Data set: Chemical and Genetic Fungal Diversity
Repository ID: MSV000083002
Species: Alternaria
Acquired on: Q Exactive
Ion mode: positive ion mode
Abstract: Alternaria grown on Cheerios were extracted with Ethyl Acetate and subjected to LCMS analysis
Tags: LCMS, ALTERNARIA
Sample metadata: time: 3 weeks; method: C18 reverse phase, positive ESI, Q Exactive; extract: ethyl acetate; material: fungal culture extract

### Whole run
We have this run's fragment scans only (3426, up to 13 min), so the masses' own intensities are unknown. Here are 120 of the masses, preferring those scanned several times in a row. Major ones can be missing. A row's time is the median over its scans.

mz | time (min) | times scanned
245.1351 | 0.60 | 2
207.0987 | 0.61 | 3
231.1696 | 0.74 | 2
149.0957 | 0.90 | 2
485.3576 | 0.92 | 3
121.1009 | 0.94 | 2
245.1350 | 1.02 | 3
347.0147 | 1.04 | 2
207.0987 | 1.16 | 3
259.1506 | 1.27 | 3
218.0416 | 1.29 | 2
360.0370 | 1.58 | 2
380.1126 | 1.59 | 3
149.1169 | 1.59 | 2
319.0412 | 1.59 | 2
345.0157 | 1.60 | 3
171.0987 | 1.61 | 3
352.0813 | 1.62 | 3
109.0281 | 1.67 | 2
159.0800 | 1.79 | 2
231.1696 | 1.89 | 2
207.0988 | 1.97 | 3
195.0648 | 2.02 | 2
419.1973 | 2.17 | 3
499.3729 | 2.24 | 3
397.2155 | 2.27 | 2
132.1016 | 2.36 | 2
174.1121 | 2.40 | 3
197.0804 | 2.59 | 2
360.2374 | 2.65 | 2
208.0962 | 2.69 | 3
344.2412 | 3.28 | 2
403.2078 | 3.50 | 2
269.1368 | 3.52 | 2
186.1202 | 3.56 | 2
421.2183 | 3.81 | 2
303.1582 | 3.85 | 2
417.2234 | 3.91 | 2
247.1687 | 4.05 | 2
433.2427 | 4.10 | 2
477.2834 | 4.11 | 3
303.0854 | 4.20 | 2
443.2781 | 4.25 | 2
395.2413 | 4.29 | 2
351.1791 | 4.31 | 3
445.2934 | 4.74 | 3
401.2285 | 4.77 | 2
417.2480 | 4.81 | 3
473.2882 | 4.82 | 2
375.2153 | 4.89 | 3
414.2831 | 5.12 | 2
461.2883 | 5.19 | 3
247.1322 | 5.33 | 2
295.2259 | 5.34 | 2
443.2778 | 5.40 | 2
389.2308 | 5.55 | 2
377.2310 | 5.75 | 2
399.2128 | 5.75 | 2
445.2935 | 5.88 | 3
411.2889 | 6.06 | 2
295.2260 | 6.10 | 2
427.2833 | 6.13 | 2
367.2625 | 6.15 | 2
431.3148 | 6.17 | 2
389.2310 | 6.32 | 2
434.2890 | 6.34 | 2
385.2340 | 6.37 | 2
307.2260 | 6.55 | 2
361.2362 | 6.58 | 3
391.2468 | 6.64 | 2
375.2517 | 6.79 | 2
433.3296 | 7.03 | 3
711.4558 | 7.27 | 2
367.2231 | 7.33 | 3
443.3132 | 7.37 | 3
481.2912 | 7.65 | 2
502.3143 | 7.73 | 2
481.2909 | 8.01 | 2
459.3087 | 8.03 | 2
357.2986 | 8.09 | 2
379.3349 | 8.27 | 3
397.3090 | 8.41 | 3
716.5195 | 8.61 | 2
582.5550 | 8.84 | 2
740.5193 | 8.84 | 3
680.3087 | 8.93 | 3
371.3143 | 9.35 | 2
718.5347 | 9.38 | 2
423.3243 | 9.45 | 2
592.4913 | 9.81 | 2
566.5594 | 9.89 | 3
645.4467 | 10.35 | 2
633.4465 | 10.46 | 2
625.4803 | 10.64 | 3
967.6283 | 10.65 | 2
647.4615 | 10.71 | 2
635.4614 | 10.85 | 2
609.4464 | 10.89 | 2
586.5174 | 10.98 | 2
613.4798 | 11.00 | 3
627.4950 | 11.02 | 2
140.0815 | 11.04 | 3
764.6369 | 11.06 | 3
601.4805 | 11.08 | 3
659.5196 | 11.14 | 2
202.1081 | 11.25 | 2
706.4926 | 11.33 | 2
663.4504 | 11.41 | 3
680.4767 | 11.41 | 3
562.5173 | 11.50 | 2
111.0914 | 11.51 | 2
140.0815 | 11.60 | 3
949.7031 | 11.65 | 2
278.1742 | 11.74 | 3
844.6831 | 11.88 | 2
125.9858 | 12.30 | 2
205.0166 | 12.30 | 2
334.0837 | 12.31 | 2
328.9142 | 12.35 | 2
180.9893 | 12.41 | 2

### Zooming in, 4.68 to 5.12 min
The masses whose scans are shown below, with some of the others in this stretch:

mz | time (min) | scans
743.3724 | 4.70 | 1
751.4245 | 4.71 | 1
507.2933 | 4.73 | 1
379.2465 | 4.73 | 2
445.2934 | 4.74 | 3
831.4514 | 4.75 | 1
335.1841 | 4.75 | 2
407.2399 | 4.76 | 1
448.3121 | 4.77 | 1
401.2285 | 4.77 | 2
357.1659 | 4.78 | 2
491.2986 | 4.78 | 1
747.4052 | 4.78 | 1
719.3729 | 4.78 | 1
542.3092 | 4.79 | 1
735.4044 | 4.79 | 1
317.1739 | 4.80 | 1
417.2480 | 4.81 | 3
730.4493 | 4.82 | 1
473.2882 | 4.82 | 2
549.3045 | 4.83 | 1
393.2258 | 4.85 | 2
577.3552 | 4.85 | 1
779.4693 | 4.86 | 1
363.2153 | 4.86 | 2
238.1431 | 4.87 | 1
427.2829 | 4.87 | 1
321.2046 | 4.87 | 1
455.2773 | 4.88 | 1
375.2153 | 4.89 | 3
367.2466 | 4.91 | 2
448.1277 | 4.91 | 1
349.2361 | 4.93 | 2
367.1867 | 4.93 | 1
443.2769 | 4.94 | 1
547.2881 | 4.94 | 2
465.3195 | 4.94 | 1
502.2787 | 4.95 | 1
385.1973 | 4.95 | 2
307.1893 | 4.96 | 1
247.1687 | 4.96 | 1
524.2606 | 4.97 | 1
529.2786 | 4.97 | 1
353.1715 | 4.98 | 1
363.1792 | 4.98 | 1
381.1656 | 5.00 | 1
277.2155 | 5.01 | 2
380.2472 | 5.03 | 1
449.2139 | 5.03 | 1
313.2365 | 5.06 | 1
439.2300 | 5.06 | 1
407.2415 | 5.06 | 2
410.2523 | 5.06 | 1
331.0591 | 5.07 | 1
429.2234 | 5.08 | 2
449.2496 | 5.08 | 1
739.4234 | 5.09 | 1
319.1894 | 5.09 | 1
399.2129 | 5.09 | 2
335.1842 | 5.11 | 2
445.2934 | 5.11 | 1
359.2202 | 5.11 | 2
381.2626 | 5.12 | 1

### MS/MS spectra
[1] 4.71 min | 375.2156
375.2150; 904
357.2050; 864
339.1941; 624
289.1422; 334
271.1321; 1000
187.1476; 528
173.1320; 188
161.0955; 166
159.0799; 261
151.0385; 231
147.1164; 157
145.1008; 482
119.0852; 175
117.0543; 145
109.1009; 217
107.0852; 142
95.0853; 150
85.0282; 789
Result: Ion formula C22H31O5+; adduct and structure open. (p = 1.00).
Peaks: 85.0282: C4H5O2+; 95.0853: C7H11+; 107.0852: C8H11+; 109.1009: C8H13+; 117.0543: C5H9O3+; 119.0852: C9H11+; 145.1008: C11H13+; 147.1164: C11H15+; 151.0385: C8H7O3+; 159.0799: C11H11O+; 161.0955: C11H13O+; 173.1320: C13H17+; 187.1476: C14H19+ loss of C8H12O5; 271.1321: C17H19O3+ loss of C5H12O2; 289.1422: C17H21O4+ loss of C5H10O; 339.1941: C22H27O3+ loss of 2 H2O; 357.2050: C22H29O4+ loss of H2O; 375.2150: C22H31O5+ (precursor)

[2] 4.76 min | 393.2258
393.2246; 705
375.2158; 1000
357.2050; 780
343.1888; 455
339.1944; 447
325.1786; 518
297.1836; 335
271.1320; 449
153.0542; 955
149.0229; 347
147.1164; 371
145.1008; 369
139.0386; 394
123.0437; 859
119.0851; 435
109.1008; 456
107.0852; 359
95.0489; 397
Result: Ion formula C22H33O6+; adduct and structure open. (p = 1.00).
Peaks: 95.0489: C6H7O+; 107.0852: C8H11+; 109.1008: C8H13+; 119.0851: C9H11+; 123.0437: C7H7O2+; 139.0386: C7H7O3+; 145.1008: C11H13+; 147.1164: C11H15+; 149.0229: C8H5O3+; 153.0542: C8H9O3+; 297.1836: C20H25O2+; 325.1786: C21H25O3+; 339.1944: C22H27O3+ loss of 3 H2O; 343.1888: C21H27O4+; 357.2050: C22H29O4+ loss of 2 H2O; 375.2158: C22H31O5+ loss of H2O; 393.2246: C22H33O6+ (precursor)

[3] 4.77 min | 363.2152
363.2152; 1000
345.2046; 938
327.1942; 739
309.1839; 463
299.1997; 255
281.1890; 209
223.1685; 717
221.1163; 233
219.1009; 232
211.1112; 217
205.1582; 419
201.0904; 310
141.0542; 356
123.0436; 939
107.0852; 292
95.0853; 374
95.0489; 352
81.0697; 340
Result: Ion formula C21H31O5+; adduct and structure open. (p = 1.00). Likely class: Prenol lipids.
Peaks: 81.0697: C6H9+; 95.0489: C6H7O+; 95.0853: C7H11+; 107.0852: C8H11+; 123.0436: C7H7O2+; 141.0542: C7H9O3+; 201.0904: C13H13O2+ loss of C8H18O3; 205.1582: C14H21O+ loss of C7H10O4; 219.1009: C13H15O3+ loss of C8H16O2; 221.1163: C13H17O3+ loss of C8H14O2; 223.1685: C14H23O2+ loss of C7H8O3; 281.1890: C20H25O+; 299.1997: C20H27O2+ loss of CH2O2 + H2O; 309.1839: C21H25O2+ loss of 3 H2O; 327.1942: C21H27O3+ loss of 2 H2O; 345.2046: C21H29O4+ loss of H2O; 363.2152: C21H31O5+ (precursor)

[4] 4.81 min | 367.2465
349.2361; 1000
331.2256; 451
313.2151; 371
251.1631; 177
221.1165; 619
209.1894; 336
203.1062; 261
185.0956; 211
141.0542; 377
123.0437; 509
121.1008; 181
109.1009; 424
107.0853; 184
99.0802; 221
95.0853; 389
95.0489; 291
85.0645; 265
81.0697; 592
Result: Ion formula C21H35O5+; adduct and structure open. (p = 1.00). Likely class: Prenol lipids.
Peaks: 81.0697: C6H9+; 85.0645: C5H9O+; 95.0489: C6H7O+; 95.0853: C7H11+; 99.0802: C6H11O+; 107.0853: C8H11+; 109.1009: C8H13+; 123.0437: C7H7O2+; 141.0542: C7H9O3+; 185.0956: C13H13O+; 209.1894: C14H25O+ loss of C7H10O4; 221.1165: C13H17O3+ loss of C8H18O2; 251.1631: C15H23O3+ loss of C6H12O2; 313.2151: C21H29O2+ loss of 3 H2O; 331.2256: C21H31O3+ loss of 2 H2O; 349.2361: C21H33O4+ loss of H2O

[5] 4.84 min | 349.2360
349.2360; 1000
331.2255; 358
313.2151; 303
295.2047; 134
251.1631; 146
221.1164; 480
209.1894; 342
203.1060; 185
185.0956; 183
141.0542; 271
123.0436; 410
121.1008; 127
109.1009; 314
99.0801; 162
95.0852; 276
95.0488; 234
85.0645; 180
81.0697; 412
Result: Ion formula C21H33O4+; adduct and structure open. (p = 1.00).
Peaks: 81.0697: C6H9+; 85.0645: C5H9O+; 95.0488: C6H7O+; 95.0852: C7H11+; 99.0801: C6H11O+; 109.1009: C8H13+; 123.0436: C7H7O2+; 141.0542: C7H9O3+; 185.0956: C13H13O+; 203.1060: C13H15O2+ loss of C8H18O2; 209.1894: C14H25O+ loss of C7H8O3; 221.1164: C13H17O3+ loss of C8H16O; 251.1631: C15H23O3+ loss of C6H10O; 295.2047: C21H27O+ loss of 3 H2O; 313.2151: C21H29O2+ loss of 2 H2O; 331.2255: C21H31O3+ loss of H2O; 349.2360: C21H33O4+ (precursor)

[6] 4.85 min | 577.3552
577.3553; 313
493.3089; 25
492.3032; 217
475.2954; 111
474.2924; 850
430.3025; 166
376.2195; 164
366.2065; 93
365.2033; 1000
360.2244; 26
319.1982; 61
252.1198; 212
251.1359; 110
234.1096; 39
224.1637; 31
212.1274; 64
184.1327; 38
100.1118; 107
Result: C28H50N4NaO7+; most likely C28H50N4O7 as [M+Na]+. No structure assigned. (p = 0.94).
Peaks: 100.1118: C6H14N+; 212.1274: C11H18NO3+; 251.1359: C11H20N2NaO3+; 252.1198: C11H19NNaO4+; 319.1982: C16H28N2NaO3+; 376.2195: C18H31N3NaO4+; 430.3025: C23H41N3NaO3+ loss of C5H9NO4; 474.2924: C24H41N3NaO5+ loss of C4H9NO2; 492.3032: C24H43N3NaO6+ loss of C4H7NO; 577.3553: C28H50N4NaO7+ (precursor)

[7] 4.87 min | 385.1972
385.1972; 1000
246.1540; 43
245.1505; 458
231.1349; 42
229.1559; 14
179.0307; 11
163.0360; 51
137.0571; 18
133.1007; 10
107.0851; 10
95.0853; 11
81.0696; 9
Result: Ion formula C21H30NaO5+; adduct and structure open. (p = 0.95).
Peaks: 163.0360: C7H8NaO3+; 231.1349: C13H20NaO2+ loss of C8H10O3; 245.1505: C14H22NaO2+ loss of C7H8O3; 385.1972: C21H30NaO5+ (precursor)
Candidates for C21H30O5 [M+Na]+, with the chance of each: 0.06 Talarolutin A, CC1CC(=O)C2=C(O1)OC1(C)CCC3C(C)(C)C(O)CC(=O)C3(C)C1C2; 0.04 CC1CC(=O)C2=C(O1)OC1(C)CCC3(O)C(C)(C)CCC(=O)C3(C)C1C2; 0.90 not listed

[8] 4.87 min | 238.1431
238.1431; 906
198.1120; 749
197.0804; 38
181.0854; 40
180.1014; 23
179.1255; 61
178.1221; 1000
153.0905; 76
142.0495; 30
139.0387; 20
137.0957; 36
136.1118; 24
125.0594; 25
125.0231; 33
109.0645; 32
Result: Ion formula C13H20NO3+; adduct and structure open. (p = 1.00).
Peaks: 153.0905: C9H13O2+ loss of C4H7NO; 178.1221: C11H16NO+ loss of C2H4O2; 181.0854: C10H13O3+ loss of C3H7N; 198.1120: C10H16NO3+ loss of C3H4; 238.1431: C13H20NO3+ (precursor)

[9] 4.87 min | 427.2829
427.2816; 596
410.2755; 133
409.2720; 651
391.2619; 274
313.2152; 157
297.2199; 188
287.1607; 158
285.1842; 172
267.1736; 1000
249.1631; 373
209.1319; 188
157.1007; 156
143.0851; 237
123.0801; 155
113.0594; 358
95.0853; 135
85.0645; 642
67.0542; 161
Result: Ion formula C27H39O4+; adduct and structure open. (p = 0.99).
Peaks: 67.0542: C5H7+; 85.0645: C5H9O+; 95.0853: C7H11+; 113.0594: C6H9O2+; 123.0801: C8H11O+; 143.0851: C11H11+; 157.1007: C12H13+; 209.1319: C16H17+; 249.1631: C19H21+ loss of C8H18O4; 267.1736: C19H23O+ loss of C8H16O3; 285.1842: C19H25O2+ loss of C8H14O2; 297.2199: C21H29O+ loss of C6H10O3; 313.2152: C21H29O2+ loss of C6H10O2; 391.2619: C27H35O2+ loss of 2 H2O; 409.2720: C27H37O3+ loss of H2O; 427.2816: C27H39O4+ (precursor)

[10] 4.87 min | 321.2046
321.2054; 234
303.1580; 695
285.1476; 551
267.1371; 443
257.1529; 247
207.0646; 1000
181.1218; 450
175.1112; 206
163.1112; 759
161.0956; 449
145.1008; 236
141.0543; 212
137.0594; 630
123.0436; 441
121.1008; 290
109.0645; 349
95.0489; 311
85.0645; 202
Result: Ion formula C19H29O4+; adduct and structure open. (p = 1.00).
Peaks: 85.0645: C5H9O+; 95.0489: C6H7O+; 109.0645: C7H9O+; 123.0436: C7H7O2+ loss of C12H22O2; 137.0594: C8H9O2+ loss of C11H20O2; 141.0543: C7H9O3+ loss of C12H20O; 145.1008: C11H13+ loss of C8H16O4; 161.0956: C11H13O+ loss of C8H16O3; 163.1112: C11H15O+ loss of C8H14O3; 175.1112: C12H15O+ loss of C7H14O3; 181.1218: C11H17O2+ loss of C8H12O2; 207.0646: C11H11O4+ loss of C8H18; 257.1529: C17H21O2+; 321.2054: C19H29O4+ (precursor)

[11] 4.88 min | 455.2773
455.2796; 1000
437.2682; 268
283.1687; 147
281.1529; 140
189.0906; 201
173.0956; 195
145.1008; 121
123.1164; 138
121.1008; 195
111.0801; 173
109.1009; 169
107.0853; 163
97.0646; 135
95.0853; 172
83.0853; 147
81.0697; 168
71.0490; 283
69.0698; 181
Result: Ion formula C28H39O5+; adduct and structure open. (p = 0.97).
Peaks: 69.0698: C5H9+; 71.0490: C4H7O+; 81.0697: C6H9+; 83.0853: C6H11+; 95.0853: C7H11+; 97.0646: C6H9O+; 107.0853: C8H11+; 109.1009: C8H13+; 111.0801: C7H11O+; 123.1164: C9H15+; 145.1008: C11H13+; 173.0956: C12H13O+; 189.0906: C12H13O2+; 281.1529: C19H21O2+ loss of C9H18O3; 283.1687: C19H23O2+ loss of C9H16O3; 437.2682: C28H37O4+ loss of H2O; 455.2796: C28H39O5+ (precursor)

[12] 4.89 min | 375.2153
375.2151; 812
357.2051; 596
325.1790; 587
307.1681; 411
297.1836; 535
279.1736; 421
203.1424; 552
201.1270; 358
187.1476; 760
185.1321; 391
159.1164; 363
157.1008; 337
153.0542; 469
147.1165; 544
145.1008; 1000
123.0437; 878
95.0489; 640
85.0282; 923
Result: Ion formula C22H31O5+; adduct and structure open. (p = 1.00).
Peaks: 85.0282: C4H5O2+; 95.0489: C6H7O+; 123.0437: C7H7O2+; 145.1008: C11H13+; 147.1165: C11H15+; 153.0542: C8H9O3+; 157.1008: C12H13+; 159.1164: C12H15+; 185.1321: C14H17+ loss of C8H14O5; 187.1476: C14H19+ loss of C8H12O5; 201.1270: C14H17O+ loss of C8H14O4; 203.1424: C14H19O+ loss of C8H12O4; 279.1736: C20H23O+; 297.1836: C20H25O2+ loss of C2H6O3; 307.1681: C21H23O2+; 325.1790: C21H25O3+; 357.2051: C22H29O4+ loss of H2O; 375.2151: C22H31O5+ (precursor)

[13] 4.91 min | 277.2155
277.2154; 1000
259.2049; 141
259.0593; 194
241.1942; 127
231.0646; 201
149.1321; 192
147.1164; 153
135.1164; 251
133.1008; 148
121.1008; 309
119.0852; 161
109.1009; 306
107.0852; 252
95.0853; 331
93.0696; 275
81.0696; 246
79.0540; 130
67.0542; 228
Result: Ion formula C18H29O2+; adduct and structure open. (p = 1.00).
Peaks: 67.0542: C5H7+; 79.0540: C6H7+ loss of C12H22O2; 81.0696: C6H9+ loss of C12H20O2; 93.0696: C7H9+ loss of C11H20O2; 95.0853: C7H11+ loss of C11H18O2; 107.0852: C8H11+ loss of C10H18O2; 109.1009: C8H13+ loss of C10H16O2; 119.0852: C9H11+ loss of C9H18O2; 133.1008: C10H13+ loss of C8H16O2; 135.1164: C10H15+ loss of C8H14O2; 147.1164: C11H15+ loss of C7H14O2; 149.1321: C11H17+ loss of C7H12O2; 241.1942: C18H25+ loss of 2 H2O; 259.2049: C18H27O+ loss of H2O; 277.2154: C18H29O2+ (precursor)

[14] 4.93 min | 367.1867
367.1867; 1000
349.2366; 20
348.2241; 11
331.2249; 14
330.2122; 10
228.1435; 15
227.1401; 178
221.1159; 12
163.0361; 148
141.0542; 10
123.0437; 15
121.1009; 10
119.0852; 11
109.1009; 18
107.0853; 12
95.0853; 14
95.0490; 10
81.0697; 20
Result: C21H28NaO4+; most likely C21H28O4 as [M+Na]+. No structure assigned. (p = 0.96).
Peaks: 81.0697: C6H9+; 95.0490: C6H7O+; 95.0853: C7H11+; 107.0853: C8H11+; 109.1009: C8H13+; 119.0852: C9H11+; 123.0437: C7H7O2+; 141.0542: C7H9O3+; 163.0361: C7H8NaO3+; 221.1159: C13H17O3+ loss of C8H11NaO; 227.1401: C14H20NaO+ loss of C7H8O3; 367.1867: C21H28NaO4+ (precursor)
Candidates for C21H28O4 [M+Na]+, with the chance of each: 0.04 CC1CC2=C(CC3C(C)(CCC4C(C)(C)C=CC(=O)C43C)O2)C(=O)O1; 0.04 CC1CC(=O)C2=C(O1)OC1(C)CCC3C(C)(C)C=CC(=O)C3(C)C1C2; 0.03 CC(C=O)=CCCC(C)C1=CCC2(C)OC3=C(CC12)C(=O)CCC3O; 0.89 not listed

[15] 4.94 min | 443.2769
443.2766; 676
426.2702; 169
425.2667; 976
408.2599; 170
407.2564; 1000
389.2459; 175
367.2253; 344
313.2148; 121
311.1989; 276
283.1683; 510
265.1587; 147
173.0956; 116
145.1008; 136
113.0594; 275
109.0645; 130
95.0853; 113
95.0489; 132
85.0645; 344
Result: Ion formula C27H39O5+; adduct and structure open. (p = 1.00).
Peaks: 85.0645: C5H9O+; 95.0489: C6H7O+; 95.0853: C7H11+; 109.0645: C7H9O+; 113.0594: C6H9O2+; 145.1008: C11H13+; 173.0956: C12H13O+; 265.1587: C19H21O+ loss of C8H18O4; 283.1683: C19H23O2+ loss of C8H16O3; 311.1989: C21H27O2+ loss of C6H12O3; 313.2148: C21H29O2+ loss of C6H10O3; 367.2253: C24H31O3+ loss of C3H8O2; 389.2459: C27H33O2+ loss of 3 H2O; 407.2564: C27H35O3+ loss of 2 H2O; 425.2667: C27H37O4+ loss of H2O; 443.2766: C27H39O5+ (precursor)

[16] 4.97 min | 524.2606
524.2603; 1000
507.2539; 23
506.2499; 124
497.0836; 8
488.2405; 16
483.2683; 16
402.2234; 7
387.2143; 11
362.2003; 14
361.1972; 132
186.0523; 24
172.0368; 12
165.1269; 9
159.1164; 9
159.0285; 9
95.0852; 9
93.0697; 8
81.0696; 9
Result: C28H39NNaO7+; most likely C28H39NO7 as [M+Na]+. No structure assigned. (p = 0.86).
Peaks: 81.0696: C6H9+; 93.0697: C7H9+; 95.0852: C7H11+; 159.0285: C6H7O5+; 159.1164: C12H15+; 165.1269: C11H17O+; 172.0368: C8H7NNaO2+; 186.0523: C9H9NNaO2+; 361.1972: C19H30NaO5+ loss of C9H9NO2; 402.2234: C21H33NNaO5+ loss of C7H6O2; 506.2499: C28H37NNaO6+ loss of H2O; 524.2603: C28H39NNaO7+ (precursor)

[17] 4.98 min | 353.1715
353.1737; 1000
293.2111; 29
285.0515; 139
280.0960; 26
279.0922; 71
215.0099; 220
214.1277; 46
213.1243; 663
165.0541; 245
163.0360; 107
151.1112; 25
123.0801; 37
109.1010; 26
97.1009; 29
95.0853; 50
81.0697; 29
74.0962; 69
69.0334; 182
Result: Small ions: 123.0801 C8H11O+, 95.0853 C7H11+, 74.0962 C4H12N+, 69.0334 C4H5O+. No formula scored well. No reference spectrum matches.

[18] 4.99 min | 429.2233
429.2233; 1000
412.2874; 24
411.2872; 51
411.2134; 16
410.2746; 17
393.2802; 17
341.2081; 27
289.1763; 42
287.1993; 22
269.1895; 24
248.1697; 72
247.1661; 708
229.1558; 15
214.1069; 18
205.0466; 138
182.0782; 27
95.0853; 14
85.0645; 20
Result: C23H34NaO6+; most likely C23H34O6 as [M+Na]+. No structure assigned. (p = 0.70).
Peaks: 205.0466: C9H10NaO4+; 247.1661: C14H24NaO2+ loss of C9H10O4; 289.1763: C16H26NaO3+ loss of C7H8O3; 429.2233: C23H34NaO6+ (precursor)

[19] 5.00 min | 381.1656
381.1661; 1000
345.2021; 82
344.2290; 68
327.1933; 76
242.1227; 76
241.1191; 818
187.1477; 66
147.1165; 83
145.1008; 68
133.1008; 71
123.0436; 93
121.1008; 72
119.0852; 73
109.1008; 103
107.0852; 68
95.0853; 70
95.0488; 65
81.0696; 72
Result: C21H26NaO5+; most likely C21H26O5 as [M+Na]+. No structure assigned. (p = 0.79).
Peaks: 81.0696: C6H9+; 95.0488: C6H7O+; 95.0853: C7H11+; 107.0852: C8H11+; 109.1008: C8H13+; 119.0852: C9H11+; 123.0436: C7H7O2+; 133.1008: C10H13+; 145.1008: C11H13+; 147.1165: C11H15+; 187.1477: C14H19+ loss of C7H7NaO5; 241.1191: C14H18NaO2+ loss of C7H8O3; 381.1661: C21H26NaO5+ (precursor)

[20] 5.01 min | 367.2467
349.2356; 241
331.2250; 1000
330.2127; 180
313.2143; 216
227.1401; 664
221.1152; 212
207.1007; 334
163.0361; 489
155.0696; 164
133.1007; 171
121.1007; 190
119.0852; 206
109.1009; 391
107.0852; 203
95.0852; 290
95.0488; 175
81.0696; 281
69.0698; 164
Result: C21H35O5+; most likely C21H34O5 as [M+H]+. No structure assigned. (p = 0.88).
Peaks: 69.0698: C5H9+; 81.0696: C6H9+; 95.0488: C6H7O+; 95.0852: C7H11+; 107.0852: C8H11+; 109.1009: C8H13+; 119.0852: C9H11+; 133.1007: C10H13+; 155.0696: C8H11O3+; 207.1007: C12H15O3+ loss of C9H20O2; 331.2250: C21H31O3+ loss of 2 H2O; 349.2356: C21H33O4+ loss of H2O

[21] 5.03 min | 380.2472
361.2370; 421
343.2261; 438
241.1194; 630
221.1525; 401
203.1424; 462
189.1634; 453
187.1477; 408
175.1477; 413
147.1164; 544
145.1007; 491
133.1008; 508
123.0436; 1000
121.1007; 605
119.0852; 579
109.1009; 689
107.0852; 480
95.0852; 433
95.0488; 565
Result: Small ions: 147.1164 C11H15+, 145.1007 C11H13+, 133.1008 C10H13+, 123.0436 C7H7O2+, 119.0852 C9H11+, 109.1009 C8H13+, 107.0852 C8H11+, 95.0852 C7H11+, 95.0488 C6H7O+. No formula scored well. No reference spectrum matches.

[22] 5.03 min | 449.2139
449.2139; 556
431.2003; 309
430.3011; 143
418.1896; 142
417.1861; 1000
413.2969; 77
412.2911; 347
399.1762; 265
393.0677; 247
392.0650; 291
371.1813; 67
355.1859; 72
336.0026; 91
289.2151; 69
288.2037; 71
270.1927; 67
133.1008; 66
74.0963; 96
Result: Ion formula C22H34NaO8+; adduct and structure open. This scan alone may not settle the call.

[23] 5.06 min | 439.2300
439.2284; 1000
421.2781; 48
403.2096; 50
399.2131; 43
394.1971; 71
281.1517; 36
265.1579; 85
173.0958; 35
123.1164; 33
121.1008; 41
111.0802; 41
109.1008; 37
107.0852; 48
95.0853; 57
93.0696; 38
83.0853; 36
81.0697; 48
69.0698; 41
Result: Neutral losses: 2 H2O to 403.2096. Small ions: 123.1164 C9H15+, 111.0802 C7H11O+, 109.1008 C8H13+, 107.0852 C8H11+, 95.0853 C7H11+, 93.0696 C7H9+, 83.0853 C6H11+, 81.0697 C6H9+, 69.0698 C5H9+. No formula scored well. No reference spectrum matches.

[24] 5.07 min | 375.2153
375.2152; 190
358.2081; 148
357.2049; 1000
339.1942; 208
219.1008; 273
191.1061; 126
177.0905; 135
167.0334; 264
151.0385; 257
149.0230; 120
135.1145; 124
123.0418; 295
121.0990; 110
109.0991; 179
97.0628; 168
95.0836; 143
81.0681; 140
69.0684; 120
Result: C22H31O5+; most likely C22H30O5 as [M+H]+. No structure assigned. (p = 0.88).
Peaks: 149.0230: C8H5O3+; 151.0385: C8H7O3+; 167.0334: C8H7O4+; 177.0905: C11H13O2+ loss of C11H18O3; 191.1061: C12H15O2+ loss of C10H16O3; 219.1008: C13H15O3+ loss of C9H16O2; 339.1942: C22H27O3+ loss of 2 H2O; 357.2049: C22H29O4+ loss of H2O; 375.2152: C22H31O5+ (precursor)

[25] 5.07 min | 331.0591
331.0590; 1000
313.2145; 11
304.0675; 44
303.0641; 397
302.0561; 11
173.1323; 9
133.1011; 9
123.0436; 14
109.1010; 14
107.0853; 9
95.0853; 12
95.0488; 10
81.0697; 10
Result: Best ion formula, uncertain: C20H11O5+. (p = 0.78).
Peaks: 303.0641: C19H11O4+ loss of CO; 331.0590: C20H11O5+ (precursor)
Candidates for C20H10O5 [M+H]+, with the chance of each: 0.25 O=C1C(O)=c2c(c3ccc(=O)c4c(O)ccc2c4-3)-c2cccc(O)c21; 0.75 not listed

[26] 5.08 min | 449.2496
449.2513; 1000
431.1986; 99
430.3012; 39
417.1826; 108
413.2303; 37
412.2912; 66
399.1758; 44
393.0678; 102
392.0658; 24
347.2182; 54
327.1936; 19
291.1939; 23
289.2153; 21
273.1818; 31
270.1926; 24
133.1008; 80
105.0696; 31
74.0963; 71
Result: Small ions: 133.1008 C10H13+, 105.0696 C8H9+, 74.0963 C4H12N+. No formula scored well. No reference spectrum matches.

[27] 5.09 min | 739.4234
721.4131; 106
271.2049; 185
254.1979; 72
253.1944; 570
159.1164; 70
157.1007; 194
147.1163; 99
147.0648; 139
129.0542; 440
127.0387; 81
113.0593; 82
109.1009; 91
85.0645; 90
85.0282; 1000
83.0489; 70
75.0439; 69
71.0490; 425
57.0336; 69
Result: Tentatively CC1OC(OC2C(OC3CCC4(C)C(=CCC5C4CCC4(C)C5CC5OC6(CCC(CO)CO6)C(C)C54)C3)OC(CO)C(O)C2O)C(O)C(O)C1O or a related isomer (C39H62O13, [M+H]+). (p = 0.52).
Peaks: 57.0336: C3H5O+; 71.0490: C4H7O+; 75.0439: C3H7O2+; 83.0489: C5H7O+; 85.0282: C4H5O2+; 85.0645: C5H9O+; 109.1009: C8H13+; 113.0593: C6H9O2+; 127.0387: C6H7O3+; 129.0542: C6H9O3+; 147.0648: C6H11O4+; 147.1163: C11H15+; 157.1007: C12H13+; 159.1164: C12H15+; 253.1944: C19H25+; 271.2049: C19H27O+; 721.4131: C39H61O12+ loss of H2O

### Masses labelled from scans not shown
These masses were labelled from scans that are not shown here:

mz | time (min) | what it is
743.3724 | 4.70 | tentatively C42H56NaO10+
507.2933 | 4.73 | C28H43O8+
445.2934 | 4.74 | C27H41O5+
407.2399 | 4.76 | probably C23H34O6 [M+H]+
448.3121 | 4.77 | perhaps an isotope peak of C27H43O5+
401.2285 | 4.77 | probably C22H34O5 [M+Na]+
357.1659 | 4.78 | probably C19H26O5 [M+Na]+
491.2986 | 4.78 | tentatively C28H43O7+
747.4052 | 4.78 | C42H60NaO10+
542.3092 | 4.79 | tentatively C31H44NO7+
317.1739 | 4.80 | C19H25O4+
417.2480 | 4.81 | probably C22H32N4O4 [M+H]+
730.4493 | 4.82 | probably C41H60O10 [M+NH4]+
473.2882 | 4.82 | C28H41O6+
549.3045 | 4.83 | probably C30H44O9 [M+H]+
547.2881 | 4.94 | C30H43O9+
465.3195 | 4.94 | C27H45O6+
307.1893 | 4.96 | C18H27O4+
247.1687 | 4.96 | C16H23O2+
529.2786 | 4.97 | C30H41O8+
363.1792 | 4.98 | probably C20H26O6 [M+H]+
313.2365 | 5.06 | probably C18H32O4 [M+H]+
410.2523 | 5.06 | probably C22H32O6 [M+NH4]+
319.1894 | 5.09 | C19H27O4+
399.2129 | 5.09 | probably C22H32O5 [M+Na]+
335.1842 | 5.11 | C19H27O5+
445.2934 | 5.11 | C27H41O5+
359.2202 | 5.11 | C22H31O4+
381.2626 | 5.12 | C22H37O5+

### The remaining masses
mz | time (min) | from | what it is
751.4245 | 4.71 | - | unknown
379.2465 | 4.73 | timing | probably [M+H]+ of the molecule that gives 401.2285 (C22H34O5)
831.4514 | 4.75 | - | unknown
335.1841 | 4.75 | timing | probably [M+H]+ of the molecule that gives 357.1659 (C19H26O5)
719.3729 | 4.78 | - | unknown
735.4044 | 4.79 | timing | probably [M+Na]+ of the molecule that gives 730.4493 (C41H60O10)
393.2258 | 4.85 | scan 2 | C22H33O6+
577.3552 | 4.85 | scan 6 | probably C28H50N4O7 [M+Na]+
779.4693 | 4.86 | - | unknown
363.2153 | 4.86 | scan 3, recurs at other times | C21H31O5+ (perhaps background, or a peak's tail)
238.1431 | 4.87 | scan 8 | C13H20NO3+
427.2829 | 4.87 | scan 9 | C27H39O4+
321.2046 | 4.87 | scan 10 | C19H29O4+
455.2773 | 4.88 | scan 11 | C28H39O5+
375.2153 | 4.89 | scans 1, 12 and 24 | probably C22H30O5 [M+H]+
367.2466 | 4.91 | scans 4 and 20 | probably C21H34O5 [M+H]+
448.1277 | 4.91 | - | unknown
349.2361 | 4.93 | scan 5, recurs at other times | C21H33O4+ (perhaps background, or a peak's tail)
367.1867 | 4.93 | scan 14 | probably C21H28O4 [M+Na]+
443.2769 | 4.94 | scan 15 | C27H39O5+
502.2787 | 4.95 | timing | probably [M+H]+ of the molecule that gives 524.2606 (C28H39NO7)
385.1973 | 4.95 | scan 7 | C21H30NaO5+
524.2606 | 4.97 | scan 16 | probably C28H39NO7 [M+Na]+
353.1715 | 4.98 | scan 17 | unknown
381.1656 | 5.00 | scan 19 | probably C21H26O5 [M+Na]+
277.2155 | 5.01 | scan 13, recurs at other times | C18H29O2+ (perhaps background, or a peak's tail)
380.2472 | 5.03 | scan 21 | unknown
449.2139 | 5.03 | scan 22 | probably C22H34NaO8+
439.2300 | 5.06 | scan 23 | unknown
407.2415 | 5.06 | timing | probably [M+H]+ of the molecule that gives 429.2234 (C23H34O6)
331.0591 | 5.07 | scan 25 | tentatively C20H11O5+
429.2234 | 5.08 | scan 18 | probably C23H34O6 [M+Na]+
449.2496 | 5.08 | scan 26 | unknown
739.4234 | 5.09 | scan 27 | tentatively CC1OC(OC2C(OC3CCC4(C)C(=CCC5C4CCC4(C)C5CC5OC6(CCC(CO)CO6)C(C)C54)C3)OC(CO)C(O)C2O)C(O)C(O)C1O or an isomer, C39H62O13 [M+H]+

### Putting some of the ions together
- At 4.77 min, 2 masses probably come from one molecule, C22H34O5: 401.2285 [M+Na]+ and 379.2465 [M+H]+.
- At 4.78 min, 2 masses probably come from one molecule, C19H26O5: 357.1659 [M+Na]+ and 335.1841 [M+H]+.
- At 4.82 min, 2 masses probably come from one molecule, C41H60O10: 730.4493 [M+NH4]+ and 735.4044 [M+Na]+.
- At 4.97 min, 2 masses probably come from one molecule, C28H39NO7: 524.2606 [M+Na]+ and 502.2787 [M+H]+.
- At 5.08 min, 2 masses probably come from one molecule, C23H34O6: 429.2234 [M+Na]+ and 407.2415 [M+H]+.